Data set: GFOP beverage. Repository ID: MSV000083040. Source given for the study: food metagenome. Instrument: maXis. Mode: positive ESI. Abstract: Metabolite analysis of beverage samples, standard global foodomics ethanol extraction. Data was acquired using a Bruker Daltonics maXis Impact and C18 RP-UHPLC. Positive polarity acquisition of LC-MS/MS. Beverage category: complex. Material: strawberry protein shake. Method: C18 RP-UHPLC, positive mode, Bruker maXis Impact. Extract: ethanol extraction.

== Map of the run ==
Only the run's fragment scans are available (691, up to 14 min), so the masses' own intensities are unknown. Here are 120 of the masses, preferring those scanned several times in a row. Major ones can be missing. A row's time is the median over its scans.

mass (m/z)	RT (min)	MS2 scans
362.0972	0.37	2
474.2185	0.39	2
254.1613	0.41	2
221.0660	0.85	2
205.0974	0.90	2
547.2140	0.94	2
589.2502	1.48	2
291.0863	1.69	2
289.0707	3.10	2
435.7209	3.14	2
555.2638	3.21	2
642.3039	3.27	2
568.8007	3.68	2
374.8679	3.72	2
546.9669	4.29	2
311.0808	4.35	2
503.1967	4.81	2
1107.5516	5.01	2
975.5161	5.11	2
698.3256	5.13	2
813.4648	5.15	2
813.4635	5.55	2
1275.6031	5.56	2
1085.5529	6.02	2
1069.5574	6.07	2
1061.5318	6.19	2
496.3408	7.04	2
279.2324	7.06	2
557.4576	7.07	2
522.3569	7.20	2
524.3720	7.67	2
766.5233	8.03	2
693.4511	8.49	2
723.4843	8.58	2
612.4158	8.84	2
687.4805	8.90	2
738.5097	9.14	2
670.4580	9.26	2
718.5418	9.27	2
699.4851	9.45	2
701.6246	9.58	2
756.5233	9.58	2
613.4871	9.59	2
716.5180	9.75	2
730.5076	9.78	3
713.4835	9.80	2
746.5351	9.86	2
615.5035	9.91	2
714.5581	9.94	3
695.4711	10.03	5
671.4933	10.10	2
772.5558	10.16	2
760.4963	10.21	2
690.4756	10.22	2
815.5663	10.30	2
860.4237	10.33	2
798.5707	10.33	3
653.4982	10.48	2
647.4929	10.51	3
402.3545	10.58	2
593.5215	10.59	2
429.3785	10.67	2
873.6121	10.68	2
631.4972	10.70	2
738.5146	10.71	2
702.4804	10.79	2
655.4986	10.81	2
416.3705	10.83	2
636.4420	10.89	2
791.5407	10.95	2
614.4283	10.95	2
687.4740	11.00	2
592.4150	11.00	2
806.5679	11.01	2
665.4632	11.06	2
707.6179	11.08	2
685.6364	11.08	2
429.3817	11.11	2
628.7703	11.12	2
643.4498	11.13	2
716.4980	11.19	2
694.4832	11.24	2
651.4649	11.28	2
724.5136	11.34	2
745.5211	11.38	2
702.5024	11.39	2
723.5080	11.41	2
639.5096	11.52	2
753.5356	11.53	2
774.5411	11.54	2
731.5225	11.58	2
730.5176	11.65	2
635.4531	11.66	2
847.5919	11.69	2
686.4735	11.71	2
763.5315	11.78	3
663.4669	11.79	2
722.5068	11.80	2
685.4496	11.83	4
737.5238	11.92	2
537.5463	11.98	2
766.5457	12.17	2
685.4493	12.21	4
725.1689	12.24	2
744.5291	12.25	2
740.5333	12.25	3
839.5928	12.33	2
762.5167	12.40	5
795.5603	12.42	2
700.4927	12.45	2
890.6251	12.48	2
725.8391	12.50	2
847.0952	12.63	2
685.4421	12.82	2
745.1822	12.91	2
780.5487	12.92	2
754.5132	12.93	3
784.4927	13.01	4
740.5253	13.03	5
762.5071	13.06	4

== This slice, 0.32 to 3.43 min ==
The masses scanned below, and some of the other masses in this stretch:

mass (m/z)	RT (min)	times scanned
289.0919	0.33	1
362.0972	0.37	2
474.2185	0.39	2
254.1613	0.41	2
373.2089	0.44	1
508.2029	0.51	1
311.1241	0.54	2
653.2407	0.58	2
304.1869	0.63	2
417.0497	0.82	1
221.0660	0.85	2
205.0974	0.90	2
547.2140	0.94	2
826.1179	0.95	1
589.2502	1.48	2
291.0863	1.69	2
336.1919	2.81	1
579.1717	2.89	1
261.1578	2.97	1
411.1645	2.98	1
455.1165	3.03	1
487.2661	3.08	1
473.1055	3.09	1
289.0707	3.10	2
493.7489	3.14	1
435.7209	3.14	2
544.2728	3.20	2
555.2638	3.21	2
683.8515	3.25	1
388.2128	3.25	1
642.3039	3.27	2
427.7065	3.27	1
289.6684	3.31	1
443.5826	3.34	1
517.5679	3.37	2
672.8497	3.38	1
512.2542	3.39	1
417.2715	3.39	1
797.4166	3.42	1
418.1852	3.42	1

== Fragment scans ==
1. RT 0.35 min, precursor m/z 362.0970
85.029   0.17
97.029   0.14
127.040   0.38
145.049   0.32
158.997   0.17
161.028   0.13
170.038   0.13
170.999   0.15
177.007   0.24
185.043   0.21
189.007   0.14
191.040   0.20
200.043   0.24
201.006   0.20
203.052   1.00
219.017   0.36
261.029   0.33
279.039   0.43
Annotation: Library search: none. No formula scored well. Mass differences fit C6H10O5 to 200.043. Small ions: 97.029 C5H5O2+, 85.029 C4H5O2+.

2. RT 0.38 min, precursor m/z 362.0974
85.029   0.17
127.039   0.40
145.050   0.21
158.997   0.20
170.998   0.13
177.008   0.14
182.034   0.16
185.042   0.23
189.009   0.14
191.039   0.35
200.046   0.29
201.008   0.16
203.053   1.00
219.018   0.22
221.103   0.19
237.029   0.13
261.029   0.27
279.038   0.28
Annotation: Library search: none. No formula scored well. Mass differences fit C6H10O5 to 200.046, C6H12O6 to 182.034. Small ions: 127.039 C6H7O3+, 85.029 C4H5O2+.

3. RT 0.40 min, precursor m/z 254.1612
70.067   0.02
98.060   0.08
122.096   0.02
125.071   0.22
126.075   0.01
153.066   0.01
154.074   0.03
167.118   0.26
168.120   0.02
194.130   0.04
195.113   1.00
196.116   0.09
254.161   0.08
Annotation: [M+H]+ of C11H19N5O2; a weak lead is Verpacamide A, NC(N)=NCCCC1NC(=O)C2CCCN2C1=O or something close to it. Confidence 0.68. Class: Carboxylic acids and derivatives.
Assigned peaks: 254.161 = C11H20N5O2+ (precursor); 195.113 = C10H15N2O2+ (CH5N3 lost); 167.118 = C9H15N2O+ (C2H5N3O lost); 125.071 = C6H9N2O+; 98.060 = C5H8NO+

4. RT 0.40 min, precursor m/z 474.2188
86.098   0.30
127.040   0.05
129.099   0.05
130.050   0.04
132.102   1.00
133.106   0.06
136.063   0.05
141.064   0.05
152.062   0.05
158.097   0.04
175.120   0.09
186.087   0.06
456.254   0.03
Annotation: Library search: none. No formula scored well. Small ions: 132.102 C6H14NO2+, 127.040 C6H7O3+.

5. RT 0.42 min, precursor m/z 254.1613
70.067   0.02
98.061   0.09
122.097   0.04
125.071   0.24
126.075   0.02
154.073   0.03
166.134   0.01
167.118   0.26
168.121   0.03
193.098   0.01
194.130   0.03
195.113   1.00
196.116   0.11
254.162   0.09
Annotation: [M+H]+ of C11H19N5O2; a weak lead is Verpacamide A, NC(N)=NCCCC1NC(=O)C2CCCN2C1=O or something close to it. Confidence 0.68. Class: Carboxylic acids and derivatives.
Assigned peaks: 254.162 = C11H20N5O2+ (precursor); 195.113 = C10H15N2O2+ (CH5N3 lost); 167.118 = C9H15N2O+ (C2H5N3O lost); 125.071 = C6H9N2O+; 98.061 = C5H8NO+

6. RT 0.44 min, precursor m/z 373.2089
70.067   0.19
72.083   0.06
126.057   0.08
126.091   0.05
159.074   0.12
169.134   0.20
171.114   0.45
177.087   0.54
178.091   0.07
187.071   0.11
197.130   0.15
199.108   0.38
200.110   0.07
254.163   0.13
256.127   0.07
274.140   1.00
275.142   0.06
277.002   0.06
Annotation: Likely formula C16H28N4O6 ([M+H]+, ion C16H29N4O6+). Confidence 0.73.
Assigned peaks: 274.140 = C11H20N3O5+ (C5H9NO lost); 254.163 = C13H22N2O3+•; 199.108 = C9H15N2O3+; 187.071 = C7H11N2O4+; 177.087 = C6H13N2O4+; 169.134 = C9H17N2O+; 126.091 = C7H12NO+
Structure candidates for C16H28N4O6 [M+H]+, most likely first: CC(C)C(N)C(=O)N1CCCC1C(=O)NC(C(=O)NCC(=O)O)C(C)O (in silico), p=0.08; CC(C)C(N)C(=O)N1CCCC1C(=O)NCC(=O)NC(C(=O)O)C(C)O (in silico), p=0.03; none of these, p=0.89

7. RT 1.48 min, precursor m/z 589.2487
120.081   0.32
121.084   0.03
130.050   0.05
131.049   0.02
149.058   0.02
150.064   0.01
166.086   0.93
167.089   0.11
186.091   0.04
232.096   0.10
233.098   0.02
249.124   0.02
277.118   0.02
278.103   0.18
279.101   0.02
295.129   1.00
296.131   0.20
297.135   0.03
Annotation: Composition C28H37N4O10+; not identified further. Confidence 1.00. Class: Carboxylic acids and derivatives.
Assigned peaks: 295.129 = C14H19N2O5+; 278.103 = C14H16NO5+; 232.096 = C13H14NO3+; 166.086 = C9H12NO2+; 130.050 = C5H8NO3+; 120.081 = C8H10N+

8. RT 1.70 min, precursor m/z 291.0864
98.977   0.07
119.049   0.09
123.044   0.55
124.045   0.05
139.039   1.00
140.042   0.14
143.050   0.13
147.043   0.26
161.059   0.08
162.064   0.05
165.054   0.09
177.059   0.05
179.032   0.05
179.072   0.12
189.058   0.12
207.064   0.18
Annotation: Neutral formula C15H14O6 ([M+H]+); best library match epicatechin, SMILES c1(O)ccc(C2Oc3cc(O)cc(O)c3CC2O)cc1O. Alternative with the same formula: 3`,4,4`,5,7-Pentahydroxyflavan (Oc1cc(O)c2c(c1)OC(c1ccc(O)c(O)c1)CC2O). Class: Flavonoids.
Assigned peaks: 143.050 = C10H7O+; 139.039 = C7H7O3+; 123.044 = C7H7O2+; 119.049 = C8H7O+

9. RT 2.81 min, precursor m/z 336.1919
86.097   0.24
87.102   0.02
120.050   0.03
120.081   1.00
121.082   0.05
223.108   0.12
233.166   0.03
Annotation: Likely formula C17H25N3O4 ([M+H]+, ion C17H26N3O4+). Confidence 0.98.
Assigned peaks: 223.108 = C11H15N2O3+; 120.081 = C8H10N+; 86.097 = C5H12N+
Structure candidates for C17H25N3O4 [M+H]+, most likely first: Phe-Leu-Gly, CC(C)CC(NC(=O)C(N)Cc1ccccc1)C(=O)NCC(=O)O, p=0.11; Phe-Ile-Gly, CCC(C)C(NC(=O)C(N)Cc1ccccc1)C(=O)NCC(=O)O, p=0.10; none of these, p=0.79

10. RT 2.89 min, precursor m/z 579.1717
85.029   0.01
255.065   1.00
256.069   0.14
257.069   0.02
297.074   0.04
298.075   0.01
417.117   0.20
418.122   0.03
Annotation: Likely formula C27H30O14 ([M+H]+, ion C27H31O14+). Confidence 0.95.
Assigned peaks: 417.117 = C21H21O9+; 255.065 = C15H11O4+

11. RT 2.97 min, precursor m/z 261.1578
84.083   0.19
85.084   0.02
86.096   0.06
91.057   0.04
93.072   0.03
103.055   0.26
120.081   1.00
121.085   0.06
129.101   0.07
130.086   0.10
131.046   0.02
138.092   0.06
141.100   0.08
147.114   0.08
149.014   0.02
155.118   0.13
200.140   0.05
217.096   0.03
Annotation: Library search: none. No formula scored well. Small ions: 120.081 C8H10N+, 86.096 C5H12N+. Possible markers: 120.081 (phenylalanine immonium).

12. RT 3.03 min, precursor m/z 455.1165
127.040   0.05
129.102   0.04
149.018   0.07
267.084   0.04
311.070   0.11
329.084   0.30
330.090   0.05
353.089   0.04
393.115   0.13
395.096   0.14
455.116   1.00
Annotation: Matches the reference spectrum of Licoagroside B. Formula C18H24O12, ion [M+Na]+, structure Cc1occc(=O)c1OC1OC(COC(=O)CC(C)(O)CC(=O)O)C(O)C(O)C1O. Stereochemistry is not determined. Class: Lipids and lipid-like molecules > Saccharolipids.
Assigned peaks: 455.116 = C18H24NaO12+ (precursor); 395.096 = C16H20NaO10+ (C2H4O2 lost); 393.115 = C17H22NaO9+ (CH2O3 lost); 353.089 = C16H17O9+; 329.084 = C12H18NaO9+; 267.084 = C11H16NaO6+; 127.040 = C6H7O3+

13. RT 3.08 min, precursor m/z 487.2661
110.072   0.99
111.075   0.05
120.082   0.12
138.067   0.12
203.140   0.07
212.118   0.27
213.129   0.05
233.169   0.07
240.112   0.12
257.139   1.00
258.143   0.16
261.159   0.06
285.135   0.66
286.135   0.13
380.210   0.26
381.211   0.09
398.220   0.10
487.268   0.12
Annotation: Likely formula C24H34N6O5 ([M+H]+, ion C24H35N6O5+). Confidence 0.97. Class: Polypeptides.
Assigned peaks: 487.268 = C24H35N6O5+ (precursor); 398.220 = C21H28N5O3+ (C3H7NO2 lost); 285.135 = C15H17N4O2+; 212.118 = C13H14N3+; 203.140 = C9H19N2O3+; 138.067 = C6H8N3O+; 110.072 = C5H8N3+
Structure candidates for C24H34N6O5 [M+H]+, most likely first: CC(C)CC(NC(=O)C(Cc1ccccc1)NC(=O)C(N)Cc1cnc[nH]1)C(=O)NC(C)C(=O)O (in silico), p=0.11; CCC(C)C(NC(=O)C(Cc1ccccc1)NC(=O)C(N)Cc1cnc[nH]1)C(=O)NC(C)C(=O)O (in silico), p=0.06; none of these, p=0.83

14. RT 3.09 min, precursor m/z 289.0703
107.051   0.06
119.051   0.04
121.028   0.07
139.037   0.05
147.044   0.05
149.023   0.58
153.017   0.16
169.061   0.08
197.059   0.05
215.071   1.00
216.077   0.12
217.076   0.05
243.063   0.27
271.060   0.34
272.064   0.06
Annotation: Ion formula probably C15H13O6+. This scan alone may not settle the call. Confidence 0.84.
Assigned peaks: 271.060 = C15H11O5+ (H2O lost); 215.071 = C13H11O3+ (C2H2O3 lost); 197.059 = C13H9O2+ (C2H4O4 lost); 149.023 = C8H5O3+; 147.044 = C9H7O2+; 121.028 = C7H5O2+

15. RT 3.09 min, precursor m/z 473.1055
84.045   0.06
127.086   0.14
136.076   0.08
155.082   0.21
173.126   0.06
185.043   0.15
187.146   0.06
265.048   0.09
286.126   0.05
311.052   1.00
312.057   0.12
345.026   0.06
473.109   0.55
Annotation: Likely formula C21H22O11 ([M+Na]+, ion C21H22NaO11+). Confidence 0.93.
Assigned peaks: 473.109 = C21H22NaO11+ (precursor); 345.026 = C16H9O9+; 311.052 = C15H12NaO6+; 265.048 = C14H10NaO4+; 185.043 = C6H10NaO5+

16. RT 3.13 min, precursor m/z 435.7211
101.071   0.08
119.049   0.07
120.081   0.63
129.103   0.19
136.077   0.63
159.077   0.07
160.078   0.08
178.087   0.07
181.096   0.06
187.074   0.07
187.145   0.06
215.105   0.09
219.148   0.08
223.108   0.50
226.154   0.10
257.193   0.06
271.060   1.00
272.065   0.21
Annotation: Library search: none. No formula scored well. Small ions: 129.103 C6H13N2O+, 120.081 C8H10N+, 101.071 C4H9N2O+. Possible markers: 120.081 (phenylalanine immonium).

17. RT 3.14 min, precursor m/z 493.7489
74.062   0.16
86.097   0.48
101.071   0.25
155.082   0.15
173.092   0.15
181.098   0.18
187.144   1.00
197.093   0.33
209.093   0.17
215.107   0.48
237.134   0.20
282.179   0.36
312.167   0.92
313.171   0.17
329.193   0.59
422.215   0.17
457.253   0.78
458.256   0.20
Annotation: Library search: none. No formula scored well. Small ions: 173.092 C7H13N2O3+, 101.071 C4H9N2O+, 86.097 C5H12N+. Possible markers: 86.097 (leucine or isoleucine immonium).

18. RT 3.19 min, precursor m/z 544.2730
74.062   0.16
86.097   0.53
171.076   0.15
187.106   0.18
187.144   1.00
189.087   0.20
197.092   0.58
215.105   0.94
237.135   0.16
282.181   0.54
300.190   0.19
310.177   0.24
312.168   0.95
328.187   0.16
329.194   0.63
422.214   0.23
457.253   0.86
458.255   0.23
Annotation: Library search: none. No formula scored well. Small ions: 171.076 C7H11N2O3+, 86.097 C5H12N+. Possible markers: 86.097 (leucine or isoleucine immonium).

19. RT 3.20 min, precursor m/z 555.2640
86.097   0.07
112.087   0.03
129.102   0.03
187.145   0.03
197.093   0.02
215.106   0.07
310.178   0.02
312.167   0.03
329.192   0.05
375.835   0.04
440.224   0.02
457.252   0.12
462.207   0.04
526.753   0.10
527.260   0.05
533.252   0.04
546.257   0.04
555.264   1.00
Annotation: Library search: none. No formula scored well. Small ions: 112.087 C5H10N3+, 86.097 C5H12N+. Possible markers: 86.097 (leucine or isoleucine immonium).

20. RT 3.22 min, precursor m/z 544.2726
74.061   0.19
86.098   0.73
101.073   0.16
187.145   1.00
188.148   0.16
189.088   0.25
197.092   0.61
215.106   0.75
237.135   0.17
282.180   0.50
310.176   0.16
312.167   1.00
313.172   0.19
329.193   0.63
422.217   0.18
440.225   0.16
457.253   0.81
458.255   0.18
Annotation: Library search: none. No formula scored well.

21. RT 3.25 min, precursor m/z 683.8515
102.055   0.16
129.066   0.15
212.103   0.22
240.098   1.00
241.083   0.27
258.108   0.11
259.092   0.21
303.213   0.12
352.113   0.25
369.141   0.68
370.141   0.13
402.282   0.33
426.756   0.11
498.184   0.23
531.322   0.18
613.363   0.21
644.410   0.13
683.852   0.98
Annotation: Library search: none. No formula scored well. Small ions: 129.066 C5H9N2O2+, 102.055 C4H8NO2+.

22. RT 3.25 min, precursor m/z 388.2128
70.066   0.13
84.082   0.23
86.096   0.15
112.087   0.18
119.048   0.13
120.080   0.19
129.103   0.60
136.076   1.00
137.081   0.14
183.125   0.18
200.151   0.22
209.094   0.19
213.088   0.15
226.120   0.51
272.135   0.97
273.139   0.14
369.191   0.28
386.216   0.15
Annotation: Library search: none. No formula scored well. Small ions: 136.076 C8H10NO+, 129.103 C6H13N2O+, 120.080 C8H10N+, 112.087 C5H10N3+, 86.096 C5H12N+. Possible markers: 136.076 (tyrosine immonium), 120.080 (phenylalanine immonium).

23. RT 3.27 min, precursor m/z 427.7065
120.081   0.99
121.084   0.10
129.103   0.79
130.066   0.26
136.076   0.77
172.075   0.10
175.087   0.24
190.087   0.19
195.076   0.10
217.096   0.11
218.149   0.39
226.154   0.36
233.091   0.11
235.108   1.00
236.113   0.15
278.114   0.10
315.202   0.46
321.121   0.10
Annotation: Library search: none. No formula scored well. Small ions: 130.066 C9H8N+, 129.103 C6H13N2O+, 120.081 C8H10N+. Possible markers: 130.066 (indole methylene), 120.081 (phenylalanine immonium).

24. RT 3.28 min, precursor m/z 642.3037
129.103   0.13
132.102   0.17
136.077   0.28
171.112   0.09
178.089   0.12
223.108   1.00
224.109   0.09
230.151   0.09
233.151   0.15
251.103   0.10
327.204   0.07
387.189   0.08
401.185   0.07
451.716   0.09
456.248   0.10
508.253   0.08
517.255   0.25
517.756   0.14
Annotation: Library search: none. No formula scored well. Small ions: 136.077 C8H10NO+, 129.103 C6H13N2O+. Possible markers: 136.077 (tyrosine immonium).

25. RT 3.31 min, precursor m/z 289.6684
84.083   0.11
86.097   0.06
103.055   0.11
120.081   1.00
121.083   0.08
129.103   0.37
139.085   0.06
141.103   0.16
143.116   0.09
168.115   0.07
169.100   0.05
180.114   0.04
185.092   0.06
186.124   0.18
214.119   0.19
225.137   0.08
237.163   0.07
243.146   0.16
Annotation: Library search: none. No formula scored well. Small ions: 86.097 C5H12N+.

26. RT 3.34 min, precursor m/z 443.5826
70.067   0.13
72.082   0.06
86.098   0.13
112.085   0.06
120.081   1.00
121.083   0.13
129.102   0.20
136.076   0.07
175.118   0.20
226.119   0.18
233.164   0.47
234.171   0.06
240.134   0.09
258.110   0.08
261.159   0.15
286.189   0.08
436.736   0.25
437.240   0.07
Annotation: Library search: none. No formula scored well. Small ions: 136.076 C8H10NO+, 120.081 C8H10N+, 72.082 C4H10N+. Possible markers: 120.081 (phenylalanine immonium).

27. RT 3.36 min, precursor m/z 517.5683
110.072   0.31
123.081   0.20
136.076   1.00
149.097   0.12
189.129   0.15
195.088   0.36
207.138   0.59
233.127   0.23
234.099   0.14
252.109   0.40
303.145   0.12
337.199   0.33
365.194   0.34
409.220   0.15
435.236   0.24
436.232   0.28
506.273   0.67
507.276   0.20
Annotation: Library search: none. No formula scored well. Small ions: 149.097 C10H13O+, 136.076 C8H10NO+, 123.081 C8H11O+. Possible markers: 136.076 (tyrosine immonium).

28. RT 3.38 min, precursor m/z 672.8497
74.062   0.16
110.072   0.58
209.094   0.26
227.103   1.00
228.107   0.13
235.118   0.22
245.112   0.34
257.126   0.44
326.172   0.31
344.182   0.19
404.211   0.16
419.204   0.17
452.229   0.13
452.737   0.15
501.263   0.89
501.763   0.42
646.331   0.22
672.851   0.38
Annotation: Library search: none. No formula scored well.

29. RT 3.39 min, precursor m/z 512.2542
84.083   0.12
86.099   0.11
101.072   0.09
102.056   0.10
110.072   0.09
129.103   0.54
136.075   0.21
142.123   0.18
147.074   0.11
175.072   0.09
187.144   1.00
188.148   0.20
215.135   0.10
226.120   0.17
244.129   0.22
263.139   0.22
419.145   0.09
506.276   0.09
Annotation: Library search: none. No formula scored well. Small ions: 129.103 C6H13N2O+, 102.056 C4H8NO2+.

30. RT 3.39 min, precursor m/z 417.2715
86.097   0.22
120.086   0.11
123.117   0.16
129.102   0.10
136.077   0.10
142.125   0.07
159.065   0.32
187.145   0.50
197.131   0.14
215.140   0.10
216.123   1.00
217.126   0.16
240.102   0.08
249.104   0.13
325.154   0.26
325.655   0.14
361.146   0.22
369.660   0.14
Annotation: Ion formula probably C19H37N4O6+. Confidence 0.52.
Assigned peaks: 216.123 = C10H18NO4+; 215.140 = C10H19N2O3+; 187.145 = C9H19N2O2+; 159.065 = C7H11O4+; 129.102 = C6H13N2O+; 123.117 = C9H15+; 86.097 = C5H12N+

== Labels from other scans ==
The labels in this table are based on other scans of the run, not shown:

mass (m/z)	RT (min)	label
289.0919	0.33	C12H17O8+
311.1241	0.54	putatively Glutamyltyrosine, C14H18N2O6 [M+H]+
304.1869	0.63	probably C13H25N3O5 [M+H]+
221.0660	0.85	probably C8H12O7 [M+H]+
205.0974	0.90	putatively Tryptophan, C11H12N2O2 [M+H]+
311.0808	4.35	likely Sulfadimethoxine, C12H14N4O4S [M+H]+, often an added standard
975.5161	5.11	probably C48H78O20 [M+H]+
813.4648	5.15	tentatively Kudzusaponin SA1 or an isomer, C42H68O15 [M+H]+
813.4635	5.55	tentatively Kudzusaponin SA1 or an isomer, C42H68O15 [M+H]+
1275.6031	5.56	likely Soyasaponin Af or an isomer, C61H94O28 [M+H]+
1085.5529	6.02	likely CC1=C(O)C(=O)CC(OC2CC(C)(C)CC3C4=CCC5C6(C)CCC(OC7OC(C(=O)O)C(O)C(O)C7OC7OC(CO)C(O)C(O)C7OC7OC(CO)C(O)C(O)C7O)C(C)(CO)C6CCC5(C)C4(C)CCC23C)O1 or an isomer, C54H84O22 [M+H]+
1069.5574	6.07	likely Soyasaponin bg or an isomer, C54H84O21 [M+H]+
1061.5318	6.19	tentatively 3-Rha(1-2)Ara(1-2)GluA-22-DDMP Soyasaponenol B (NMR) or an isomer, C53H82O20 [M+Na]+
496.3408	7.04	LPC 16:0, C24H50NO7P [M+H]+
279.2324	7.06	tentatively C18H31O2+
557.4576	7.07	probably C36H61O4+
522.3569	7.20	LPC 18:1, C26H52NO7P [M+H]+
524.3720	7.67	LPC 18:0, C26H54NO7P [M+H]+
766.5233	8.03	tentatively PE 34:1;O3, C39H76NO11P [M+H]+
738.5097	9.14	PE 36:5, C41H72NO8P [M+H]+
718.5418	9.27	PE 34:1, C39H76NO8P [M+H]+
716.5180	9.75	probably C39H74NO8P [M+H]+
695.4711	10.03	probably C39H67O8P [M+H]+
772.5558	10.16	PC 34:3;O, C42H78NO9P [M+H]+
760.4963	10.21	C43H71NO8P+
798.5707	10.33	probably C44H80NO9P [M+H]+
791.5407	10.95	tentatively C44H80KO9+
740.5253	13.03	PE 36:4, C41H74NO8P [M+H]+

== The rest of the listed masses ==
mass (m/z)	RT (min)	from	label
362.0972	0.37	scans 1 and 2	unlabelled
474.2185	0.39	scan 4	unlabelled
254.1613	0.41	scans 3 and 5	tentatively Verpacamide A or an isomer, C11H19N5O2 [M+H]+
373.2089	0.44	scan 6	probably C16H28N4O6 [M+H]+
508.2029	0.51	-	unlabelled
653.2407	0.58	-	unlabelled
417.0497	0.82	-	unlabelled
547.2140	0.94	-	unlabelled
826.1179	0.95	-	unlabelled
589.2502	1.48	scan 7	C28H37N4O10+
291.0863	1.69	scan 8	putatively epicatechin or an isomer, C15H14O6 [M+H]+
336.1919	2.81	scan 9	probably C17H25N3O4 [M+H]+
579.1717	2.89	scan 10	probably C27H30O14 [M+H]+
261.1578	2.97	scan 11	unlabelled
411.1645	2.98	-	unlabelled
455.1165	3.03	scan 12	putatively Licoagroside B or an isomer, C18H24O12 [M+Na]+
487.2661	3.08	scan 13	probably C24H34N6O5 [M+H]+
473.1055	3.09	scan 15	probably C21H22O11 [M+Na]+
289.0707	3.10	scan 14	tentatively C15H13O6+
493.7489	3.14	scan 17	unlabelled
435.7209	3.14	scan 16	unlabelled
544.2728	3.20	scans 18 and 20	unlabelled
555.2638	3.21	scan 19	unlabelled
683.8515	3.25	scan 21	unlabelled
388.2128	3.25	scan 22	unlabelled
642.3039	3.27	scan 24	unlabelled
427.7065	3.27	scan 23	unlabelled
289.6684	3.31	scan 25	unlabelled
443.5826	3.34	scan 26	unlabelled
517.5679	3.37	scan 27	unlabelled
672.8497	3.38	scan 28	unlabelled
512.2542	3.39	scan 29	unlabelled
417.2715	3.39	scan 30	tentatively C19H37N4O6+
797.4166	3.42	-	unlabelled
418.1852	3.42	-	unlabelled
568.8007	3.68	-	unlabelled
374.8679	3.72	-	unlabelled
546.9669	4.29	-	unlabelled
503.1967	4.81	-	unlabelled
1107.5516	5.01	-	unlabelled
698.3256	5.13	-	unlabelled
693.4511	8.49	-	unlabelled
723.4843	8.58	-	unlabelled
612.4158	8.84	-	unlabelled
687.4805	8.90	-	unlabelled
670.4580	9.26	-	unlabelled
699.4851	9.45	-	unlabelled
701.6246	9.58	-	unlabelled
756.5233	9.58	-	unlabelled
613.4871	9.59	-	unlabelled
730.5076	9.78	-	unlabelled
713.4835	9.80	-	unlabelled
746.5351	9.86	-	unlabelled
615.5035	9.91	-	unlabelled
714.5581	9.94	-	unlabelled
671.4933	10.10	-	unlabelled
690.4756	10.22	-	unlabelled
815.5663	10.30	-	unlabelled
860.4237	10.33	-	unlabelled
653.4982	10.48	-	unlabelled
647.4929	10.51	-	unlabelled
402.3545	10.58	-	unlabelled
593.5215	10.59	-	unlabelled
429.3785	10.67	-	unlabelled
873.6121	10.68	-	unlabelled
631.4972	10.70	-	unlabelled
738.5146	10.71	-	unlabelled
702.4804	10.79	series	probably an ethoxylated polymer, in a series with steps of C2H4O
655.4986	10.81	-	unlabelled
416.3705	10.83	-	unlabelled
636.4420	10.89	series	probably an ethoxylated polymer, in a series with steps of C2H4O
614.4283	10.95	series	probably an ethoxylated polymer, in a series with steps of C2H4O
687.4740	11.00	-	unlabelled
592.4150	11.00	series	probably an ethoxylated polymer, in a series with steps of C2H4O
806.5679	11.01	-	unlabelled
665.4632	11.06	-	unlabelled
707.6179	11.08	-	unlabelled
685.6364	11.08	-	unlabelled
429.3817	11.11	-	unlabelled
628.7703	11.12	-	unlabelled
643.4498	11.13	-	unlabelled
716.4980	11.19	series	probably an ethoxylated polymer, in a series with steps of C2H4O
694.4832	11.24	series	probably an ethoxylated polymer, in a series with steps of C2H4O
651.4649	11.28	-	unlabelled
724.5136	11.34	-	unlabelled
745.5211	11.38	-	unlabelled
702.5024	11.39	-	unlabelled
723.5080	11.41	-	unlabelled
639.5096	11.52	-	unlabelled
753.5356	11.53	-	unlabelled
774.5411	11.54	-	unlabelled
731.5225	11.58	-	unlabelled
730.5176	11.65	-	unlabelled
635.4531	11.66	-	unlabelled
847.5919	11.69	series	probably an ethoxylated polymer, in a series with steps of C2H4O
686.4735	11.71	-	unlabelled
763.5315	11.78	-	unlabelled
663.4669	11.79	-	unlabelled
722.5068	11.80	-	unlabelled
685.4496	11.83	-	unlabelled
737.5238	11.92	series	probably an ethoxylated polymer, in a series with steps of C2H4O
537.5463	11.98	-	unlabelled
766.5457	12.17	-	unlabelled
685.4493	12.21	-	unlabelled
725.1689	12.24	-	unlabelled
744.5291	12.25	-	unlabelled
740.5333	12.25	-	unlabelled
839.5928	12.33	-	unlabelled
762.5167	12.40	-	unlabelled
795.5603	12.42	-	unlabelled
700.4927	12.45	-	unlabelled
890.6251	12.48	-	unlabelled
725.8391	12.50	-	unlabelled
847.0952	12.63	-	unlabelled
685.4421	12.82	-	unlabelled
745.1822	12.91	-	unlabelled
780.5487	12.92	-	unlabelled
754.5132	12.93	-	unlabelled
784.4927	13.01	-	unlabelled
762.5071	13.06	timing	probably [M+Na]+ of the molecule that gives 740.5253 (PE 36:4)

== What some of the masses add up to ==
- At 13.03 min, 2 masses probably come from one molecule, PE 36:4 (C41H74NO8P): 740.5253 [M+H]+ and 762.5071 [M+Na]+.